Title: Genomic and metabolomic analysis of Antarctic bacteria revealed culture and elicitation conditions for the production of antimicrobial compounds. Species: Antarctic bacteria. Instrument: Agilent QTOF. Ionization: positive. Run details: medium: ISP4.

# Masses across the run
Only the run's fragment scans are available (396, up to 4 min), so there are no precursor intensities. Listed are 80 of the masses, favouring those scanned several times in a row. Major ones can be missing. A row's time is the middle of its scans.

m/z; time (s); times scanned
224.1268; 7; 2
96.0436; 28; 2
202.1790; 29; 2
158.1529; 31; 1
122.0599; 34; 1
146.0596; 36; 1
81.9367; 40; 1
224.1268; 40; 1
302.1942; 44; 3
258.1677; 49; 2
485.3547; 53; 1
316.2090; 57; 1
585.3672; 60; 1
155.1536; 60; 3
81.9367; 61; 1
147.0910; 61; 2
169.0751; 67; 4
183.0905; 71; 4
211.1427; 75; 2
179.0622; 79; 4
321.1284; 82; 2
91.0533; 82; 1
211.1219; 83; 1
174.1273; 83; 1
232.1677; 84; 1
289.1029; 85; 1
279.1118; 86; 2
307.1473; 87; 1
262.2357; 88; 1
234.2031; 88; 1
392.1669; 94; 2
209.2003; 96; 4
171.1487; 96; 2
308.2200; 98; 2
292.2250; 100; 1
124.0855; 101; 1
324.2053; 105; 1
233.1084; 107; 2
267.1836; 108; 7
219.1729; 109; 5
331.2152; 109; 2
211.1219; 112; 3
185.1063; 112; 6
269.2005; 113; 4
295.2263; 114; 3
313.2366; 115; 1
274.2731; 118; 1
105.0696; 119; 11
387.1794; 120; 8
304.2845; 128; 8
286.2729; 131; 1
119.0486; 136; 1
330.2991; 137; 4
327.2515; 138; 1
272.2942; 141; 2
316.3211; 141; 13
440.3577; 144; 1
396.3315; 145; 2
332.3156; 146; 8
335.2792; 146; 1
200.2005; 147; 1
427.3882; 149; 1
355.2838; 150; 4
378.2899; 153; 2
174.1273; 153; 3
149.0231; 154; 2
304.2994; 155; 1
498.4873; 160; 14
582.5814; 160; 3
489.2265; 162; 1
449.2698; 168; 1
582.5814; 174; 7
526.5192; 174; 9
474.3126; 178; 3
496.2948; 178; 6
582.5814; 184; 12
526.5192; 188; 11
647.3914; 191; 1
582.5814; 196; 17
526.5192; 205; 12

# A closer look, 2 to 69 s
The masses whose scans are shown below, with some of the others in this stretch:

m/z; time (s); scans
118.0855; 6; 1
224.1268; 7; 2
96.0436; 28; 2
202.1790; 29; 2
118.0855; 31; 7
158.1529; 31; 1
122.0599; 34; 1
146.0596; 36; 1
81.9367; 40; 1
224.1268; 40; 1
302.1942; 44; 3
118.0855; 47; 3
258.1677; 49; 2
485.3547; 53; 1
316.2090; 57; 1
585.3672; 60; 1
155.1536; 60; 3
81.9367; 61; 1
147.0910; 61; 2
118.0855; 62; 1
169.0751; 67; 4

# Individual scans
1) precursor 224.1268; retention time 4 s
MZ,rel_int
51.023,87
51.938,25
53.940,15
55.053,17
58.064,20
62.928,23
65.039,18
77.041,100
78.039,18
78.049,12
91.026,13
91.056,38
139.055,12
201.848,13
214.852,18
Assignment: The ion is C12H18NO3+. A better scan would help confirm this. Much of the strong signal is not assigned to this ion.

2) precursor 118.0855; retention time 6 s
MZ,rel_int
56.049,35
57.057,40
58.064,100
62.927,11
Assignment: The ion is C5H12NO2+.
Assigned peaks: 56.049: C3H6N+ loss of C2H6O2; 58.064: C3H8N+ loss of C2H4O2

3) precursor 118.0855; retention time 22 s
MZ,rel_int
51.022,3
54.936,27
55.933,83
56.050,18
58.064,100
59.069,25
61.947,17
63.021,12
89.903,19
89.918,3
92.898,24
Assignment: The ion is C5H12NO2+. Much of the strong signal is not assigned to this ion.

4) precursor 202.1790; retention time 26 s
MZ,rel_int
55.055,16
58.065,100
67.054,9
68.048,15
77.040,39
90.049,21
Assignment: The ion is C11H24NO2+.
Assigned peaks: 55.055: C4H7+; 58.065: C3H8N+; 67.054: C5H7+; 68.048: C4H6N+

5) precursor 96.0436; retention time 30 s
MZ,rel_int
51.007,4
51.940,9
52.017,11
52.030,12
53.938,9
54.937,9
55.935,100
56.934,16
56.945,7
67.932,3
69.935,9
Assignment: The ion is C5H6NO+. A better scan would help confirm this. Much of the strong signal is not assigned to this ion.

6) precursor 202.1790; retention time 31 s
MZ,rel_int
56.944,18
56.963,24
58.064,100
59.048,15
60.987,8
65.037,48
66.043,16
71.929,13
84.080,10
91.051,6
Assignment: Tentative composition C11H24NO2+. A better scan would help confirm this. Much of the strong signal is not assigned to this ion.

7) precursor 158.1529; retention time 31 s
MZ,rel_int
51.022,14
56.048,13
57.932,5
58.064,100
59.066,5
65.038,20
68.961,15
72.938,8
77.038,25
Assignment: Ion C9H20NO+, likely [M+H]+ of C9H19NO; structure open.
Structure candidates for C9H19NO [M+H]+, most likely first: 2,2,6,6-Tetramethyl-4-piperidinol, CC1(C)CC(O)CC(C)(C)N1, p=14%; none of these, p=86%
Assigned peaks: 51.022: C4H3+; 56.048: C3H6N+; 58.064: C3H8N+; 65.038: C5H5+

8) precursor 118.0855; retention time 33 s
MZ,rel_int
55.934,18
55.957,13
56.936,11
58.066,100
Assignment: The ion is C5H12NO2+.
Assigned peaks: 58.066: C3H8N+ loss of C2H4O2

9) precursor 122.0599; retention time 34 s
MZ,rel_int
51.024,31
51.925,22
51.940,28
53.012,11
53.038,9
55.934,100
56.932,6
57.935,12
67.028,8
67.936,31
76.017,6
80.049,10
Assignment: Ion C7H8NO+, likely [M+H]+ of C7H7NO; structure open. Much of the strong signal is not assigned to this ion.

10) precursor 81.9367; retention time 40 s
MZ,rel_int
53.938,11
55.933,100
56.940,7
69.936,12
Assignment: Likely inorganic or metal-containing ion.

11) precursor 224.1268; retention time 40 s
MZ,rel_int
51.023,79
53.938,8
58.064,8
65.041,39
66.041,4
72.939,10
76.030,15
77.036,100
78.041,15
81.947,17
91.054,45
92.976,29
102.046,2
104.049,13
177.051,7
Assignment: The ion is C12H18NO3+. A better scan would help confirm this. Much of the strong signal is not assigned to this ion.

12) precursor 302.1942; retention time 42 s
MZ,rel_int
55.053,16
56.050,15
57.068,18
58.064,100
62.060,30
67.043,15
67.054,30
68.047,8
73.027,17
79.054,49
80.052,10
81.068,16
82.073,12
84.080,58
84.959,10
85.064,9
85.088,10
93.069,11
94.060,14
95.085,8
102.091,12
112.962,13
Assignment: Ion C15H28NO5+, likely [M+H]+ of C15H27NO5; structure open.
Structure candidates for C15H27NO5 [M+H]+, most likely first: CC1(C)CC(OC(=O)CCC(=O)O)CC(C)(C)N1CCO, p=11%; CC1(C)CC(O)CC(C)(C)N1CCOC(=O)CCC(=O)O, p=4%; none of these, p=85%
Assigned peaks: 55.053: C4H7+; 56.050: C3H6N+; 58.064: C3H8N+; 62.060: C2H8NO+; 67.054: C5H7+; 73.027: C3H5O2+; 79.054: C6H7+; 84.080: C5H10N+; 85.064: C5H9O+; 93.069: C7H9+; 95.085: C7H11+; 102.091: C5H12NO+

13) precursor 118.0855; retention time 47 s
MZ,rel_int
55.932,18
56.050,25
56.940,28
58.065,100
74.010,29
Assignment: The ion is C5H12NO2+.
Assigned peaks: 56.050: C3H6N+ loss of C2H6O2; 58.065: C3H8N+ loss of C2H4O2

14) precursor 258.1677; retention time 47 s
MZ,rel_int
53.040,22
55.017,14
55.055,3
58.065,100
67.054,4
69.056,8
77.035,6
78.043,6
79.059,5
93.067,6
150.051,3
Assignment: Tentative composition C13H24NO4+. A better scan would help confirm this.
Assigned peaks: 53.040: C4H5+; 55.017: C3H3O+; 58.065: C3H8N+

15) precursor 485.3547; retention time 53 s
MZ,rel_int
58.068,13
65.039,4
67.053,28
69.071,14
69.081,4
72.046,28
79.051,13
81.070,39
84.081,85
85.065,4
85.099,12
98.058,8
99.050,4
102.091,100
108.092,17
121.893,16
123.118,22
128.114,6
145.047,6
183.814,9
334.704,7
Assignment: Ion C26H49N2O6+, likely [M+H]+ of C26H48N2O6; structure open. A better scan would help confirm this.
Structure candidates for C26H48N2O6 [M+H]+, most likely first: CC1(C)CC(OC(=O)CCC(=O)OC2CC(C)(C)N(CCO)C(C)(C)C2)CC(C)(C)N1CCO, p=20%; CC1(C)CC(OC(=O)CCCCCCC(=O)OC2CC(C)(C)N(O)C(C)(C)C2)CC(C)(C)N1O, p=3%; CC1(C)CC(C(CC(=O)O)(C(=O)O)C2CC(C)(C)N(CCO)C(C)(C)C2)CC(C)(C)N1CCO, p=3%; none of these, p=74%
Assigned peaks: 67.053: C5H7+; 69.071: C5H9+; 72.046: C3H6NO+; 81.070: C6H9+; 84.081: C5H10N+; 98.058: C5H8NO+; 102.091: C5H12NO+; 123.118: C9H15+

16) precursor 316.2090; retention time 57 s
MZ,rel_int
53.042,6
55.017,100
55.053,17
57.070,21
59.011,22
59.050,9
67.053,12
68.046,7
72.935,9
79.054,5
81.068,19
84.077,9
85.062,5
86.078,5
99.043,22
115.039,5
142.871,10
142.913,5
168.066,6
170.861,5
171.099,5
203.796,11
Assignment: Tentative composition C16H30NO5+.
Assigned peaks: 55.017: C3H3O+; 55.053: C4H7+; 57.070: C4H9+; 59.050: C3H7O+; 67.053: C5H7+; 79.054: C6H7+; 99.043: C5H7O2+; 115.039: C5H7O3+; 168.066: C8H10NO3+; 171.099: C9H15O3+

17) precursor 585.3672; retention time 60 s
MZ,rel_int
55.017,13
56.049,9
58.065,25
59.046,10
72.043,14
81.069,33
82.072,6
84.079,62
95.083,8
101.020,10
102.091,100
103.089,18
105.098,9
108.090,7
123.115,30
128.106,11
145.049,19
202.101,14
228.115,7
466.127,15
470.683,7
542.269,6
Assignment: Fragments with one fitting formula: 72.043 C3H6NO+, 58.065 C3H8N+, 56.049 C3H6N+, 55.017 C3H3O+.

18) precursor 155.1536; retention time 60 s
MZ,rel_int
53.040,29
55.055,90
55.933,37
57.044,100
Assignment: Ion C9H19N2+, likely [M+H]+ of C9H18N2; structure open.
Assigned peaks: 53.040: C4H5+; 55.055: C4H7+; 57.044: C2H5N2+ loss of C7H14

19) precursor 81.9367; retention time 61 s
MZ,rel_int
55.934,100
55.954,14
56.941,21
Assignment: Likely inorganic or metal-containing ion.

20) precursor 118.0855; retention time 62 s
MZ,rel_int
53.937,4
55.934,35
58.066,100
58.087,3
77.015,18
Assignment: The ion is C5H12NO2+.
Assigned peaks: 58.066: C3H8N+ loss of C2H4O2

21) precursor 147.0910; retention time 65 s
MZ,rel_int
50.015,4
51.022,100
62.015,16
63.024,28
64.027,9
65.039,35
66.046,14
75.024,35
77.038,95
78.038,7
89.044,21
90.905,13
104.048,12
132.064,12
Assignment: Ion C9H11N2+, likely [M+H]+ of C9H10N2; structure open.
Structure candidates for C9H10N2 [M+H]+, most likely first: Dimethylbenzimidazole, Cc1cc2nc[nH]c2cc1C, p=50%; 1,3-Dimethylpyrrolo[1,2-a]pyrazine, Cc1cn2cccc2c(C)n1, p=6%; 3,4-Dimethylpyrrolo[1,2-a]pyrazine, Cc1ncc2cccn2c1C, p=5%; none of these, p=39%
Assigned peaks: 51.022: C4H3+ loss of C5H8N2; 63.024: C5H3+ loss of C4H8N2; 65.039: C5H5+ loss of C4H6N2; 77.038: C6H5+ loss of C3H6N2; 104.048: C7H6N+ loss of C2H5N

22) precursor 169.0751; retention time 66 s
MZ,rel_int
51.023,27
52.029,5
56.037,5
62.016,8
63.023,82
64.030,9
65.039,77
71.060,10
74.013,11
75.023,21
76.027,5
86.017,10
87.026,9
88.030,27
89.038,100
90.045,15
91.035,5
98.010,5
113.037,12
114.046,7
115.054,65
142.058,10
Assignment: [M+H]+ of C11H8N2; best candidate, uncertain: Norharman, c1ccc2c(c1)[nH]c1cnccc12.
Structure candidates for C11H8N2 [M+H]+, most likely first: Norharman, c1ccc2c(c1)[nH]c1cnccc12, p=52%; C1=Cc2c[nH]c3cccc(c23)C=N1, p=4%; none of these, p=44%
Assigned peaks: 51.023: C4H3+; 63.023: C5H3+; 65.039: C5H5+; 89.038: C7H5+ loss of C4H4N2; 113.037: C9H5+ loss of C2H4N2; 115.054: C9H7+ loss of C2H2N2

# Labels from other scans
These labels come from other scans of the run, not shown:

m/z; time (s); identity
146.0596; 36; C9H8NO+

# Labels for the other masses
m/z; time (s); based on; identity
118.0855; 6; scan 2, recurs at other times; C5H12NO2+ (perhaps background, or a peak's tail)
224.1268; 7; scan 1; probably C12H18NO3+ (the spectrum may be mixed)
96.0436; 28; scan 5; probably C5H6NO+ (the spectrum may be mixed)
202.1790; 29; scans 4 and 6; C11H24NO2+
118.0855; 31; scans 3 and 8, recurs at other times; probably C5H12NO2+ (the spectrum may be mixed) (perhaps background, or a peak's tail)
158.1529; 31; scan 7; probably C9H19NO [M+H]+
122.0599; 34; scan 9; probably C7H7NO [M+H]+ (the spectrum may be mixed)
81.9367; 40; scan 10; probably an inorganic or metal-containing ion
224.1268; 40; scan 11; probably C12H18NO3+ (the spectrum may be mixed)
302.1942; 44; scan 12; probably C15H27NO5 [M+H]+
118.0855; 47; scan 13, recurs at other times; C5H12NO2+ (perhaps background, or a peak's tail)
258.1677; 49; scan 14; tentatively C13H24NO4+
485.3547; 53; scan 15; probably C26H48N2O6 [M+H]+
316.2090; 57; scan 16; tentatively C16H30NO5+
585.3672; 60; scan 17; not assigned
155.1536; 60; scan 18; probably C9H18N2 [M+H]+
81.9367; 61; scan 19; probably an inorganic or metal-containing ion
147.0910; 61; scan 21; probably C9H10N2 [M+H]+
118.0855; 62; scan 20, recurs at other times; C5H12NO2+ (perhaps background, or a peak's tail)
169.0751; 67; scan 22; tentatively Norharman, C11H8N2 [M+H]+